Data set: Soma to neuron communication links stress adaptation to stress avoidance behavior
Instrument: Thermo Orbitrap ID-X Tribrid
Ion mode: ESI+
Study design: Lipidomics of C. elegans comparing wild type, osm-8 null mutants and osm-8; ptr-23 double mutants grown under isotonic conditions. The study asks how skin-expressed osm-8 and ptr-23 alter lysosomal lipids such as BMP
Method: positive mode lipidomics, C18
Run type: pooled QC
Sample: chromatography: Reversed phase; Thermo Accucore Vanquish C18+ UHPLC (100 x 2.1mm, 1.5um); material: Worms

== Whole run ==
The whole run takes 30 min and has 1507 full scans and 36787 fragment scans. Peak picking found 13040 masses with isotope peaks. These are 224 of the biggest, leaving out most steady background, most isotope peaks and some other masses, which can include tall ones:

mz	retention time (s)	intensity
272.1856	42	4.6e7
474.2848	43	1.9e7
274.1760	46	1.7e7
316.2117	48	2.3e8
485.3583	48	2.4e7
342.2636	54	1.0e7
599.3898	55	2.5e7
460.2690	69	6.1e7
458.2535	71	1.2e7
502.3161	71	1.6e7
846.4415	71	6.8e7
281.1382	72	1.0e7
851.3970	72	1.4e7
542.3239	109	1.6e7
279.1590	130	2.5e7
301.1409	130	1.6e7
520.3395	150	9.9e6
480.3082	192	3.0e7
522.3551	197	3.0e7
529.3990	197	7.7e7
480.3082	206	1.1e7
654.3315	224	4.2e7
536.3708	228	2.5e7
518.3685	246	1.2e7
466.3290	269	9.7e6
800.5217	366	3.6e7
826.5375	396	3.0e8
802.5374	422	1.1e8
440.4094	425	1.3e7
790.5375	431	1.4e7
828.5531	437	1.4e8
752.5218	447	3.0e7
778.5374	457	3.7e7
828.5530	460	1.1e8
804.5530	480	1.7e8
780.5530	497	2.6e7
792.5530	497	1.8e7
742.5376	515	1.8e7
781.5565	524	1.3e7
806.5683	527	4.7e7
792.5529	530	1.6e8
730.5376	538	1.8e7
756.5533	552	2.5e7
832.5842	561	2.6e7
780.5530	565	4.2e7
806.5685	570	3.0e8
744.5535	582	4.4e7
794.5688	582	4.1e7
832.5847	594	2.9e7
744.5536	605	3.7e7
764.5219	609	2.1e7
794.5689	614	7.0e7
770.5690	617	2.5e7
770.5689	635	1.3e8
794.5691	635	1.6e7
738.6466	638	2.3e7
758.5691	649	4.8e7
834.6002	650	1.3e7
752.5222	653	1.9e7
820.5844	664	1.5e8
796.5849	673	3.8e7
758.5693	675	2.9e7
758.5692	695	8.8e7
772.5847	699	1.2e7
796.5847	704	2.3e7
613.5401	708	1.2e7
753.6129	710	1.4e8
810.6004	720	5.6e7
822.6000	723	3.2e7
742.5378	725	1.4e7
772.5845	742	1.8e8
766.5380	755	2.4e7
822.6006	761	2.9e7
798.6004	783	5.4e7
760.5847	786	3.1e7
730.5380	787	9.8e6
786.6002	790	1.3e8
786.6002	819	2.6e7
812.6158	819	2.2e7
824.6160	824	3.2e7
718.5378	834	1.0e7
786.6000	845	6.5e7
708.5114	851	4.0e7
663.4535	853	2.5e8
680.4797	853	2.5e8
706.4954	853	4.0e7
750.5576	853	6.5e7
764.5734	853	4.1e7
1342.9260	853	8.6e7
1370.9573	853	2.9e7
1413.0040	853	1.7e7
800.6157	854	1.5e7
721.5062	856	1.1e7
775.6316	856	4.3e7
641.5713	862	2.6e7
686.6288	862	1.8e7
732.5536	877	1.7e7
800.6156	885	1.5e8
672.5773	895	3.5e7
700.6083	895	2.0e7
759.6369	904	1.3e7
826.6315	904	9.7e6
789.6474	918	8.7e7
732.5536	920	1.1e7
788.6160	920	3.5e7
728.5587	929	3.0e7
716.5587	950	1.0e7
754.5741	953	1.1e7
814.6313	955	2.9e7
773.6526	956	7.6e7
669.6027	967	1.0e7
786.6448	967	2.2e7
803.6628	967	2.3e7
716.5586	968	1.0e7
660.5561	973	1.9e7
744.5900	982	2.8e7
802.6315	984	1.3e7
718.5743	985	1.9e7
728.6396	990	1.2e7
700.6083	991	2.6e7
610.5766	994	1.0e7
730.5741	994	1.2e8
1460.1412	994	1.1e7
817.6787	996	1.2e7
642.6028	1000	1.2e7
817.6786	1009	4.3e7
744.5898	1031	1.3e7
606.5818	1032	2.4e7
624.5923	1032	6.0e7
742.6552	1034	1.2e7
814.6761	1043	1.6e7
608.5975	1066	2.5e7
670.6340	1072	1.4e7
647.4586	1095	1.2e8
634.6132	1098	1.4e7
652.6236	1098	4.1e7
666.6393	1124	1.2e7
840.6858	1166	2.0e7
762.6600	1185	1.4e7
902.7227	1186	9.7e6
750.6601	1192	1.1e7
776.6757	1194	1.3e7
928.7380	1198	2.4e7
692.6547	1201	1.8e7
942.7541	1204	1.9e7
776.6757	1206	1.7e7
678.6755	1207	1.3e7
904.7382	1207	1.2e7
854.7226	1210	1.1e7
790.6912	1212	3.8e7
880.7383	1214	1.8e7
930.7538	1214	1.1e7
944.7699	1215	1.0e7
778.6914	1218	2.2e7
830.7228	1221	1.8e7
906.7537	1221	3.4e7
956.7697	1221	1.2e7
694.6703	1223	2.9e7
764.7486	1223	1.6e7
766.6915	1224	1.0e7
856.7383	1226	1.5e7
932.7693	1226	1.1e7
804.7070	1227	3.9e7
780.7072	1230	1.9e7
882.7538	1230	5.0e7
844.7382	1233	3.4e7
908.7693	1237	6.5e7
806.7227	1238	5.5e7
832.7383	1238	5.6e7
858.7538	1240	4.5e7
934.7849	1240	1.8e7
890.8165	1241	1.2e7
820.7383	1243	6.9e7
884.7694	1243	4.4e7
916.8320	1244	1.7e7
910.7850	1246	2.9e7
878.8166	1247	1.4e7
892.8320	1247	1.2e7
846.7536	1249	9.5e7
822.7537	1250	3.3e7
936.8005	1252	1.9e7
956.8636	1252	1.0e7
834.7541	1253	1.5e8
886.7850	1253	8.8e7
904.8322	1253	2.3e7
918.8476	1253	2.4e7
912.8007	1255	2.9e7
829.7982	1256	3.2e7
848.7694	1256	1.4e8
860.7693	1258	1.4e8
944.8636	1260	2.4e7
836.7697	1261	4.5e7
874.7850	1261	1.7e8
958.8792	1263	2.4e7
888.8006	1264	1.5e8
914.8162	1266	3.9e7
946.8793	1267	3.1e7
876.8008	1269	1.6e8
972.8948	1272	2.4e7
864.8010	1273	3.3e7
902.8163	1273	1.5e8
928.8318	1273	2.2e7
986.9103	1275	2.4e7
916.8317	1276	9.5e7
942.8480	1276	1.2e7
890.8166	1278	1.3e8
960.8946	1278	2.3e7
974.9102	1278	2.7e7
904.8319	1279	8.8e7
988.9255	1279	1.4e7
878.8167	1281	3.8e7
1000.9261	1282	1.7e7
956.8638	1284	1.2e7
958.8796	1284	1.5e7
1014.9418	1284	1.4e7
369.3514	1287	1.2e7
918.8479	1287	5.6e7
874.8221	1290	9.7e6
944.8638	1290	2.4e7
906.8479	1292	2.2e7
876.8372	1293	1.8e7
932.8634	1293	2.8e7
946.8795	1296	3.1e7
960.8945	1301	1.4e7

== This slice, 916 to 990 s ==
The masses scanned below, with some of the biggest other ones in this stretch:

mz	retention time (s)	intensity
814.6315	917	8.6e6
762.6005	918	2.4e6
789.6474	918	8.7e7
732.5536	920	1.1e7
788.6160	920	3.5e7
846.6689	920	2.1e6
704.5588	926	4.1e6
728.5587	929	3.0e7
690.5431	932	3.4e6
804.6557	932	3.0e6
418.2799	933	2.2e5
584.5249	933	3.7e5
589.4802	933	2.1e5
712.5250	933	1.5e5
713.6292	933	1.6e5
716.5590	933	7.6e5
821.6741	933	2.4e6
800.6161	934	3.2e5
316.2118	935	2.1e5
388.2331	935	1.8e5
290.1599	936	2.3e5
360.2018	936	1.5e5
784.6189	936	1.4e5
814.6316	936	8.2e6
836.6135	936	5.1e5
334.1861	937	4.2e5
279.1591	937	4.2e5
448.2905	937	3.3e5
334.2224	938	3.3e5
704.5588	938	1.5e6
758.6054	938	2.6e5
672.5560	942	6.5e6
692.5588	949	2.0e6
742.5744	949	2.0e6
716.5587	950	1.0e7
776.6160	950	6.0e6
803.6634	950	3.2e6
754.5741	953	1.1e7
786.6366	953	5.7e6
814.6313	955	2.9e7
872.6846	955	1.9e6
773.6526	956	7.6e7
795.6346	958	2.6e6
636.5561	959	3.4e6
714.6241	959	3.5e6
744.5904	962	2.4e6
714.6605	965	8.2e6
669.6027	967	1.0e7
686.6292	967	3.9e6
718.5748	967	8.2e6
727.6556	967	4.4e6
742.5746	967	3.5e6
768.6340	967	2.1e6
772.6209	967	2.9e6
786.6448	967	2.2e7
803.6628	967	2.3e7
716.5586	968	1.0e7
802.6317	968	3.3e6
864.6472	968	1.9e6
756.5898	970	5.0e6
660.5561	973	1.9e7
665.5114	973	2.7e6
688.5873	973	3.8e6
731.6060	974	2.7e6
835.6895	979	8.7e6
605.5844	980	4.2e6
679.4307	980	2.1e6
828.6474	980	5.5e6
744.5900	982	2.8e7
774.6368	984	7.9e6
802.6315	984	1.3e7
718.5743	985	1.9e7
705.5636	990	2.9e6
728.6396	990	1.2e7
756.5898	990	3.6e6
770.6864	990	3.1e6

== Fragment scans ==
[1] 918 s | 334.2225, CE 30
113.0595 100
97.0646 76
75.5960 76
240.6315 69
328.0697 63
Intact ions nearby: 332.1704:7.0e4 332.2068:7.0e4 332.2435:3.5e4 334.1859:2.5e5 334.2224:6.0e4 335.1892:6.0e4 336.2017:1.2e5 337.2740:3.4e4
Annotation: The ion is C16H32NO6+. This scan alone may not settle the call. Much of the strong signal is not assigned to this ion. The spectrum may be mixed.

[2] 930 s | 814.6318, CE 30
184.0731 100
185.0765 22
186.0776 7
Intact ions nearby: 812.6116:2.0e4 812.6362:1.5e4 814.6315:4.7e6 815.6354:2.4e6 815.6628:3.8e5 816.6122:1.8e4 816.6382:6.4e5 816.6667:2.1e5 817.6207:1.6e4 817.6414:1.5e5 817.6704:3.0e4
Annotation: PC 38:2, C46H88NO8P, [M+H]+; phosphatidylcholine by its class-specific fragments. Sum composition; the individual chains are not resolved.
Fragment ions: 184.0731 C5H15NO4P+

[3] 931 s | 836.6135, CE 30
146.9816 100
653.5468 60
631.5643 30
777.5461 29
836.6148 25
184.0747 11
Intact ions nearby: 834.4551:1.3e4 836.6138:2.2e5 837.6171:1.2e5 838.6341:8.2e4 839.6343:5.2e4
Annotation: Lipid PC 38:2 (C46H88NO8P, [M+Na]+); chains and positions are not fixed. Another ion of the same compound would help confirm this. Confidence 0.93.
Fragment ions: 836.6148 C46H88NNaO8P+ (precursor); 631.5643 C41H75O4+; 184.0747 C12H10NO+; 146.9816 C2H5NaO4P+

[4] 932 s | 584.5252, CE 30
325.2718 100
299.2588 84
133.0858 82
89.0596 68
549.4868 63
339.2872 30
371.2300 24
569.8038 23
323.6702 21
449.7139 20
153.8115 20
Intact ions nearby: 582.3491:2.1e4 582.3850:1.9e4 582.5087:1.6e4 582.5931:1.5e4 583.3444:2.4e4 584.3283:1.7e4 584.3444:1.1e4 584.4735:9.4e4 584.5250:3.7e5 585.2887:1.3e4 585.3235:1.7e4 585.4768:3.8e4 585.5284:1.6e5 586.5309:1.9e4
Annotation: Fragments are those of a diacylglycerol. Mass fits DG 15:0_17:1, C35H66O5, as [M+NH4]+. Double-bond positions are not determined.
Fragment ions: 549.4868 C35H65O4+ (H2O + NH3 lost)

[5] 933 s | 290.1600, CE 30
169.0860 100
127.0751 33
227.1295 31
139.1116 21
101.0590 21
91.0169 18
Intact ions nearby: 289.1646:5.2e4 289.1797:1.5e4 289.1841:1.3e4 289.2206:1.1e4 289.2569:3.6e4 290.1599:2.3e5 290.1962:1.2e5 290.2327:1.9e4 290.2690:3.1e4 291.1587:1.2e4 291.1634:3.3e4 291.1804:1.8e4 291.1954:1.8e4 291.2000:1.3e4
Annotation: The ion is C13H24NO6+. Confidence 0.95.
Fragment ions: 169.0860 C9H13O3+ (C4H11NO3 lost); 139.1116 C9H15O+ (C4H9NO5 lost); 127.0751 C7H11O2+ (C6H13NO4 lost); 101.0590 C5H9O2+ (C8H15NO4 lost)

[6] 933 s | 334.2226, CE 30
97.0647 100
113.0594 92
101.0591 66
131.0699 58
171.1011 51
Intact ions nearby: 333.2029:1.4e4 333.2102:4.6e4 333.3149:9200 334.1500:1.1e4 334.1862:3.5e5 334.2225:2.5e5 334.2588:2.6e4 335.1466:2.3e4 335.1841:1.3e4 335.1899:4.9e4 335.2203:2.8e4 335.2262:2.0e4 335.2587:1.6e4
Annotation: The ion is C16H32NO6+. Confidence 0.95.
Fragment ions: 171.1011 C9H15O3+ (C7H17NO3 lost); 131.0699 C6H11O3+; 113.0594 C6H9O2+; 101.0591 C5H9O2+; 97.0647 C6H9O+

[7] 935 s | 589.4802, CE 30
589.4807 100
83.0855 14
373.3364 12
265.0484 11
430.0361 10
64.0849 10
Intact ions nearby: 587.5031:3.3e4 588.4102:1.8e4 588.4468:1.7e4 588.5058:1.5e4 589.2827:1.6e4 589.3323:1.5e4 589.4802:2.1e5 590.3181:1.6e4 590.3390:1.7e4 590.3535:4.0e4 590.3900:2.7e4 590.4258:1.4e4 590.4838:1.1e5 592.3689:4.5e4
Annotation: Elutes with scan 4, and together they fit one molecule, C35H66O5, as [M+NH4]+ there and [M+Na]+ here. The ion is then C35H66NaO5+.

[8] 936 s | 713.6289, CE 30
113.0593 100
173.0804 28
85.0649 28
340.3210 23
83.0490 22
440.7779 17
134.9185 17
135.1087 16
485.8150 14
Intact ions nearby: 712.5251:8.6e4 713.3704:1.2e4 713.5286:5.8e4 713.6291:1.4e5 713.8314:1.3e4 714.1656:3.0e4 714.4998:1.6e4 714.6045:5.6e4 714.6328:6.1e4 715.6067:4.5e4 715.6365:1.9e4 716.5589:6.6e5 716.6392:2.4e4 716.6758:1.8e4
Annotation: Formula candidates: C43H85O7+ 0.77. Top candidate: [M+H]+ of C43H84O7. Assuming C43H85O7+: fragments: 173.0804 C8H13O4+, 113.0593 C6H9O2+, 85.0649 C5H9O+, 83.0490 C5H7O+.

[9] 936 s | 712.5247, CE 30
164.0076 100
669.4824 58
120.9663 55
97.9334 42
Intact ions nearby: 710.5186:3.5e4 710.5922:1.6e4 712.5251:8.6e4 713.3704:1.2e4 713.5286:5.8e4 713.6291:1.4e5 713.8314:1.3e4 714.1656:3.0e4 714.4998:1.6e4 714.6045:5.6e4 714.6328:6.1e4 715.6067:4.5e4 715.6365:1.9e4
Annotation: Ion C38H76NNaO7P+, likely [M+Na]+ of C38H76NO7P; structure open. Confidence 0.91. Class: Glycerophospholipids.
Fragment ions: 669.4824 C36H71NaO7P+ (C2H5N lost); 164.0076 C2H8NNaO4P+

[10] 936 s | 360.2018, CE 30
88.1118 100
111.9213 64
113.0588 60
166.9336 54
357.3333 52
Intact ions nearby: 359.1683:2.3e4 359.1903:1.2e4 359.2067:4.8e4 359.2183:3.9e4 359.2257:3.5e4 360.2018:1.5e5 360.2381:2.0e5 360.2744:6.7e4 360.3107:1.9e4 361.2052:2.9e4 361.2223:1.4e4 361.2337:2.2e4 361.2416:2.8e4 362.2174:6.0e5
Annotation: Tentative composition C17H30NO7+. Another ion of the same compound would help confirm this. Much of the strong signal is not assigned to this ion. The spectrum may be mixed.

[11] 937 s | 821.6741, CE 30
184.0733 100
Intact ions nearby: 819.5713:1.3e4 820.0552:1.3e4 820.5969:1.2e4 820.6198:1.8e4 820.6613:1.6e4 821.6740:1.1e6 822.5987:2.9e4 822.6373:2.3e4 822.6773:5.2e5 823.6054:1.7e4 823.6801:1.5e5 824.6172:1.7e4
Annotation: The ion is C45H94N2O8P+. Confidence 0.98.
Fragment ions: 184.0733 C5H15NO4P+

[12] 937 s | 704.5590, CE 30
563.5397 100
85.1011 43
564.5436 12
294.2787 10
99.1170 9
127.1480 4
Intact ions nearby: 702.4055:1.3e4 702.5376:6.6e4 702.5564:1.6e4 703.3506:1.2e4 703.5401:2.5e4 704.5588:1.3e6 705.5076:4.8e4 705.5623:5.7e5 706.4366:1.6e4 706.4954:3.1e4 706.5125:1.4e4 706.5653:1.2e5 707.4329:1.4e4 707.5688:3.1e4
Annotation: Ion C39H79NO7P+, likely [M+H]+ of C39H78NO7P; structure open. Confidence 0.95. Class: Glycerophospholipids.
Fragment ions: 563.5397 C37H71O3+ (C2H8NO4P lost); 294.2787 C19H36NO+; 127.1480 C9H19+; 99.1170 C7H15+; 85.1011 C6H13+

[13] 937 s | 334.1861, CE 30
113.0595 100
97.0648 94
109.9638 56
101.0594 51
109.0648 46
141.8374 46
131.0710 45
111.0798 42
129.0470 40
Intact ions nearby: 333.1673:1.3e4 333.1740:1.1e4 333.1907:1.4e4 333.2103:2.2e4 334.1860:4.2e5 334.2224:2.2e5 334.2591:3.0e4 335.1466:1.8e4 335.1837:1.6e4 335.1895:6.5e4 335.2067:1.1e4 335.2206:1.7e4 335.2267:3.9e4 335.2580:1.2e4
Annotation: Ion C15H28NO7+, likely [M+NH4]+ of C15H24O7; structure open. Confidence 0.76.
Fragment ions: 131.0710 C6H11O3+; 113.0595 C6H9O2+; 111.0798 C7H11O+; 109.0648 C7H9O+; 101.0594 C5H9O2+; 97.0648 C6H9O+

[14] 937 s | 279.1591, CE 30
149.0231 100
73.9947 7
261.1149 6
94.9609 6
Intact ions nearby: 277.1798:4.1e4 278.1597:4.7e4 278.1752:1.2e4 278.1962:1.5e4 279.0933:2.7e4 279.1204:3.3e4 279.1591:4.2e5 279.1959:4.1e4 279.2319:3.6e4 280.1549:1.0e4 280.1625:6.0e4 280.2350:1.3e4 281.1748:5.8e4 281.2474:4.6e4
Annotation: The ion is C16H23O4+. Confidence 0.92. Class: Benzene and substituted derivatives.
Fragment ions: 149.0231 C8H5O3+ (C8H18O lost)
Structure candidates for C16H22O4 [M+H]+, most likely first: 26% Dibutyl phthalate, CCCCOC(=O)c1ccccc1C(=O)OCCCC; 4% Diisobutyl phthalate, CC(C)COC(=O)c1ccccc1C(=O)OCC(C)C; 4% Octyl hydrogen phthalate, CCCCCCCCOC(=O)c1ccccc1C(=O)O; 3% MEHP, CCCCC(CC)COC(=O)c1ccccc1C(=O)O; 63% none of these

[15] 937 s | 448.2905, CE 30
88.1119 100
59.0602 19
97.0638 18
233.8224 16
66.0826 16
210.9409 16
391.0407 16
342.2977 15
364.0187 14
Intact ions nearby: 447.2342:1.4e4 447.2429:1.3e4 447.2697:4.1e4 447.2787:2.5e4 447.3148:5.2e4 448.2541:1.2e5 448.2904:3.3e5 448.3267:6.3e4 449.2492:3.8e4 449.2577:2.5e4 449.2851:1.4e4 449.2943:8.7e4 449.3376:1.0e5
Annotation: Fragments with one fitting formula: 88.1119 C5H14N+, 59.0602 C2H7N2+.

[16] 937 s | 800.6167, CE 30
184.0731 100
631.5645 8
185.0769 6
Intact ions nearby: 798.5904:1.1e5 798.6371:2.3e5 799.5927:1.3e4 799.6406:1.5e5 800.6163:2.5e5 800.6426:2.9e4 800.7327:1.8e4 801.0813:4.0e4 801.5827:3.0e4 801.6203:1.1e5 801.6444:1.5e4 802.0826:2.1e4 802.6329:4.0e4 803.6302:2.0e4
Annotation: The ion is C45H87NO8P+. Confidence 0.99. Class: Glycerophospholipids.
Fragment ions: 631.5645 C41H75O4+ (C4H12NO4P lost); 184.0731 C5H15NO4P+

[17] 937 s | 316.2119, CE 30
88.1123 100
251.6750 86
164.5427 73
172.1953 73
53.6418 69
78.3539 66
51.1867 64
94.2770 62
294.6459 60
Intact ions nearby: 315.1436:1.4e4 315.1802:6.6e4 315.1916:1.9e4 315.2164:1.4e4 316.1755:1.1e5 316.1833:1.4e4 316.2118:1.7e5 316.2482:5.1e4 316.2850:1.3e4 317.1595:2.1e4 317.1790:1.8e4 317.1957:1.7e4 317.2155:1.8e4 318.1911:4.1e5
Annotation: Tentative composition C16H30NO5+. This scan alone may not settle the call. Much of the strong signal is not assigned to this ion. The spectrum may be mixed.

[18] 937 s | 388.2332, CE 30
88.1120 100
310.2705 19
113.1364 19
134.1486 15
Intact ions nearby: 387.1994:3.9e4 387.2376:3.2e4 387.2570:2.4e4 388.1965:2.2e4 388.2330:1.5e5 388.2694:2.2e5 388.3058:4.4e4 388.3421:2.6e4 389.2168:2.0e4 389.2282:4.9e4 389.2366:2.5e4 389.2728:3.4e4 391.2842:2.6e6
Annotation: Tentative composition C19H34NO7+. Another ion of the same compound would help confirm this. Confidence 0.65. The spectrum may be mixed.
Fragment ions: 88.1120 C5H14N+

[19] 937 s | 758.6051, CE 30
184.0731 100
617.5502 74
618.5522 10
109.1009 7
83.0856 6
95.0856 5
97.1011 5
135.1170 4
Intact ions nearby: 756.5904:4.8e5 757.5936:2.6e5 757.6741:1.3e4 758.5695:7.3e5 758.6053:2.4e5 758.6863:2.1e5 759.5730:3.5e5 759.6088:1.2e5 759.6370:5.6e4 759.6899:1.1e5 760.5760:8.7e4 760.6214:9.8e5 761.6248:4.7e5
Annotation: Ion C43H85NO7P+, likely [M+H]+ of C43H84NO7P; structure open. Confidence 0.83. Class: Glycerophospholipids. The spectrum may be mixed.
Fragment ions: 617.5502 C40H73O4+; 184.0731 C5H15NO4P+; 135.1170 C10H15+; 109.1009 C8H13+; 97.1011 C7H13+; 95.0856 C7H11+; 83.0856 C6H11+

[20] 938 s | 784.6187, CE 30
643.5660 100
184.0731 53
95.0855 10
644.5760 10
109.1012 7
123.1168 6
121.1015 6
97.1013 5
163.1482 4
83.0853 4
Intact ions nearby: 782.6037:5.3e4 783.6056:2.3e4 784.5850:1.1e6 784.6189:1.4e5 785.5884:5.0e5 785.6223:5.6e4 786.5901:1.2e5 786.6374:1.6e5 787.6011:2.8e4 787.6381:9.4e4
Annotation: Fragments with one fitting formula: 123.1168 C9H15+, 109.1012 C8H13+, 95.0855 C7H11+. The spectrum may be mixed.

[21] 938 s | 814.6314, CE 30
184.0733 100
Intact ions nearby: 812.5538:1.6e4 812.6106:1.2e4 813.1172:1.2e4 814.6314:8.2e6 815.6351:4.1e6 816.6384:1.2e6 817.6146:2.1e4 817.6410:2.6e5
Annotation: Ion C46H89NO8P+, likely [M+H]+ of C46H88NO8P; structure open. Confidence 1.00. Class: Glycerophospholipids.
Fragment ions: 184.0733 C5H15NO4P+

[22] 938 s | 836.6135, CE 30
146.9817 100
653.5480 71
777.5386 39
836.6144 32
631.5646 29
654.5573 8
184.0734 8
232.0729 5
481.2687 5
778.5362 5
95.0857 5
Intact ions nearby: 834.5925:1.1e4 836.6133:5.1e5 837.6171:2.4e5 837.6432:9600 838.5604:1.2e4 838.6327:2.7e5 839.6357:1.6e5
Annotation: Lipid PC 38:2 (C46H88NO8P, [M+Na]+); chains and positions are not fixed. Another ion of the same compound would help confirm this. Confidence 0.93.
Fragment ions: 836.6144 C46H88NNaO8P+ (precursor); 778.5362 C42H78NNaO8P+ (C4H10 lost); 777.5386 C43H79NaO8P+ (C3H9N lost); 631.5646 C41H75O4+; 481.2687 C24H43NaO6P+; 146.9817 C2H5NaO4P+; 95.0857 C7H11+

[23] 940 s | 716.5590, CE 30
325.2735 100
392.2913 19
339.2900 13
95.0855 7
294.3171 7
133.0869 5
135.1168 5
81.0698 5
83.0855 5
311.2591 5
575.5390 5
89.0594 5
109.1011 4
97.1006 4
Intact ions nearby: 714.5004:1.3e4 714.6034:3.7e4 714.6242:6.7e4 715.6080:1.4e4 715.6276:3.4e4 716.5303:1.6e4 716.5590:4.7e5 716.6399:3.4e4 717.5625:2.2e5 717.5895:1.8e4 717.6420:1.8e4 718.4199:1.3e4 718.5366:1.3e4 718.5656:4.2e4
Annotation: The ion is C40H79NO7P+. Confidence 0.99. Class: Glycerophospholipids.
Fragment ions: 575.5390 C38H71O3+ (C2H8NO4P lost); 392.2913 C20H43NO4P+; 325.2735 C20H37O3+; 135.1168 C10H15+; 109.1011 C8H13+; 97.1006 C7H13+; 95.0855 C7H11+; 83.0855 C6H11+; 81.0698 C6H9+

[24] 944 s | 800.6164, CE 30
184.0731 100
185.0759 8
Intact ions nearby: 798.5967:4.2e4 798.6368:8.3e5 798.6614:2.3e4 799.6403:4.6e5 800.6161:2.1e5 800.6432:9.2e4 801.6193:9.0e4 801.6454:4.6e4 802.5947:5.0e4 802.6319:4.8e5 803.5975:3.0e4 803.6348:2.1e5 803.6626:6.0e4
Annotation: The ion is C45H87NO8P+. Confidence 1.00. Class: Glycerophospholipids.
Fragment ions: 184.0731 C5H15NO4P+

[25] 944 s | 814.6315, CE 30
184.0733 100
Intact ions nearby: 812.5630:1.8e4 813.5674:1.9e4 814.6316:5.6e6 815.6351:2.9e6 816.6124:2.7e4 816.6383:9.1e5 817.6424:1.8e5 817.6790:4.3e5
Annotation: Ion C46H89NO8P+, likely [M+H]+ of C46H88NO8P; structure open. Confidence 1.00. Class: Glycerophospholipids.
Fragment ions: 184.0733 C5H15NO4P+

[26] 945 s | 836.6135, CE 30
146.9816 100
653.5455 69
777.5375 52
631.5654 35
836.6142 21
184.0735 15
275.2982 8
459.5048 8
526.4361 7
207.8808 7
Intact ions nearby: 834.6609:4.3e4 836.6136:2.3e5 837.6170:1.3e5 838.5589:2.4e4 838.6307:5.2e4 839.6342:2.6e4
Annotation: Lipid PC 38:2 (C46H88NO8P, [M+Na]+); chains and positions are not fixed. Another ion of the same compound would help confirm this. Confidence 0.93.
Fragment ions: 836.6142 C46H88NNaO8P+ (precursor); 777.5375 C43H79NaO8P+ (C3H9N lost); 631.5654 C41H75O4+; 146.9816 C2H5NaO4P+

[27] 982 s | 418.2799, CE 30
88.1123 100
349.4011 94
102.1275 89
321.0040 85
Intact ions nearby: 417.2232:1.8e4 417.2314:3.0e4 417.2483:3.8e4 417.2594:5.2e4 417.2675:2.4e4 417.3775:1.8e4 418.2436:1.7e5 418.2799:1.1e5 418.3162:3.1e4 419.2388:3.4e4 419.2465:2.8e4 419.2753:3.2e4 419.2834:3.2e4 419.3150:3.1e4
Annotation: Tentative composition C21H40NO7+. This scan alone may not settle the call. Confidence 0.89. The spectrum may be mixed.
Fragment ions: 102.1275 C6H16N+; 88.1123 C5H14N+

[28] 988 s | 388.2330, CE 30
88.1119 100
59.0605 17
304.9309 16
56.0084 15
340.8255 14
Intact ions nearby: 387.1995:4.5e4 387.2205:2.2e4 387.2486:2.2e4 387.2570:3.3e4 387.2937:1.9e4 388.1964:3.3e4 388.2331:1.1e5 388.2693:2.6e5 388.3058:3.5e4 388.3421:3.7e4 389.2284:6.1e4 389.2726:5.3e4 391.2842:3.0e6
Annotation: Tentative composition C19H34NO7+. Another ion of the same compound would help confirm this. Confidence 0.66. The spectrum may be mixed.
Fragment ions: 88.1119 C5H14N+

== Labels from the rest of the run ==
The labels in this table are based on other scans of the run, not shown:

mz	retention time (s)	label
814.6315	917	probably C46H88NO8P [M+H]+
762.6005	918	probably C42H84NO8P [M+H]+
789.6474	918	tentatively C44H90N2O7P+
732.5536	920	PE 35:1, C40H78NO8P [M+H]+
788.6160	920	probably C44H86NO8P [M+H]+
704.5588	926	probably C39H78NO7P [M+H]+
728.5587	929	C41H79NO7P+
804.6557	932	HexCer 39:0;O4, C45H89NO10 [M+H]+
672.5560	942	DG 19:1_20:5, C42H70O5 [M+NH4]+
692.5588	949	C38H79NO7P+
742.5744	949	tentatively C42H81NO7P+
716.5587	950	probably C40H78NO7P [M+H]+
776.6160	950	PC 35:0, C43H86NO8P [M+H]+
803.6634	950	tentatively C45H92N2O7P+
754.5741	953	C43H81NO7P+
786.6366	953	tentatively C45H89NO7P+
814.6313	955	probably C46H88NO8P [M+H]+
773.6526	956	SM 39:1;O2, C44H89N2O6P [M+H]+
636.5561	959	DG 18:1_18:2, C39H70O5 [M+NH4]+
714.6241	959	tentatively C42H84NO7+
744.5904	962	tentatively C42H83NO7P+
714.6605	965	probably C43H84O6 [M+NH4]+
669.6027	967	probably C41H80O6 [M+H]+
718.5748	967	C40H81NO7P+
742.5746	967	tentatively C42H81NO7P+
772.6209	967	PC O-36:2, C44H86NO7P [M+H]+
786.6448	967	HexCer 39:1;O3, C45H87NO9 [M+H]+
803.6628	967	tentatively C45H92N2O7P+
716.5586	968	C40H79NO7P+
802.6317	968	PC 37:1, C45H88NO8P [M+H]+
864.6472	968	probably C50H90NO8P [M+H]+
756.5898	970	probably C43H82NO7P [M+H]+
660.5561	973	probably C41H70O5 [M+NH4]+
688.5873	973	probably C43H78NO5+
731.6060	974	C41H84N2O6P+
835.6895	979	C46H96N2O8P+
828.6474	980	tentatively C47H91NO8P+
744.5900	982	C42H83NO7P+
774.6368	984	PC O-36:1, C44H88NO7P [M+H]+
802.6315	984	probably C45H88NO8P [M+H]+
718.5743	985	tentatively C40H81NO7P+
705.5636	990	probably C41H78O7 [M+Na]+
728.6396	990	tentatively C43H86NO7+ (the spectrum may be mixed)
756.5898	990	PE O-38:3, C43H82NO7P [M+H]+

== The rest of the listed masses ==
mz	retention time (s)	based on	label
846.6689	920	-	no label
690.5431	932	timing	probably [M+H]+ of the molecule that gives 712.5250 (C38H76NO7P)
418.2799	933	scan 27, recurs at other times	tentatively C21H40NO7+ (the spectrum may be mixed) (perhaps background, or a peak's tail)
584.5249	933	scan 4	DG 15:0_17:1, C35H66O5 [M+NH4]+
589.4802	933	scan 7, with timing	probably [M+Na]+ of the molecule that gives 584.5249 (DG 15:0_17:1)
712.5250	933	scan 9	probably C38H76NO7P [M+Na]+
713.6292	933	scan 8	no label
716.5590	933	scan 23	C40H79NO7P+
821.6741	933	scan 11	C45H94N2O8P+
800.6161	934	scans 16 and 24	C45H87NO8P+
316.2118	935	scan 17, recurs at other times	tentatively C16H30NO5+ (the spectrum may be mixed) (perhaps background, or a peak's tail)
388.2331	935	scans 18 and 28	tentatively C19H34NO7+ (the spectrum may be mixed)
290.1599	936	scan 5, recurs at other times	C13H24NO6+ (perhaps background, or a peak's tail)
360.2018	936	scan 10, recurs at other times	tentatively C17H30NO7+ (the spectrum may be mixed) (perhaps background, or a peak's tail)
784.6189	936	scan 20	no label
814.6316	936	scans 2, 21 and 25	PC 38:2, C46H88NO8P [M+H]+
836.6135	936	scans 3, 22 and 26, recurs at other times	likely PC 38:2, C46H88NO8P [M+Na]+ (perhaps background, or a peak's tail)
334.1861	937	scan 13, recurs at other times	probably C15H24O7 [M+NH4]+ (perhaps background, or a peak's tail)
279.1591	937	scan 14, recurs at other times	C16H23O4+ (perhaps background, or a peak's tail)
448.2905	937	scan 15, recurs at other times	no label (perhaps background, or a peak's tail)
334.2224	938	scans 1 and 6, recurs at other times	probably C16H32NO6+ (the spectrum may be mixed) (perhaps background, or a peak's tail)
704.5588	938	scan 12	probably C39H78NO7P [M+H]+
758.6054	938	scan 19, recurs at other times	probably C43H84NO7P [M+H]+ (the spectrum may be mixed) (perhaps background, or a peak's tail)
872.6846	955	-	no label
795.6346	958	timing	probably [M+Na]+ of the molecule that gives 773.6526 (SM 39:1;O2)
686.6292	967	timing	probably [M+NH4]+ of the molecule that gives 669.6027 (C41H80O6)
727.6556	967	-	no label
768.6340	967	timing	probably [M+H-H2O]+ of the molecule that gives 786.6448 (HexCer 39:1;O3)
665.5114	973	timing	probably [M+Na]+ of the molecule that gives 660.5561 (C41H70O5)
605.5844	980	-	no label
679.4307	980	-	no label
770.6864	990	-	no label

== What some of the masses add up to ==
- At 933 s, 2 masses probably come from one molecule, DG 15:0_17:1 (C35H66O5): 584.5249 [M+NH4]+ and 589.4802 [M+Na]+.
- At 933 s, 2 masses probably come from one molecule, C38H76NO7P: 712.5250 [M+Na]+ and 690.5431 [M+H]+.
- At 956 s, 2 masses probably come from one molecule, SM 39:1;O2 (C44H89N2O6P): 773.6526 [M+H]+ and 795.6346 [M+Na]+.
- At 967 s, 2 masses probably come from one molecule, HexCer 39:1;O3 (C45H87NO9): 786.6448 [M+H]+ and 768.6340 [M+H-H2O]+.
- At 967 s, 2 masses probably come from one molecule, C41H80O6: 669.6027 [M+H]+ and 686.6292 [M+NH4]+.
- At 973 s, 2 masses probably come from one molecule, C41H70O5: 660.5561 [M+NH4]+ and 665.5114 [M+Na]+.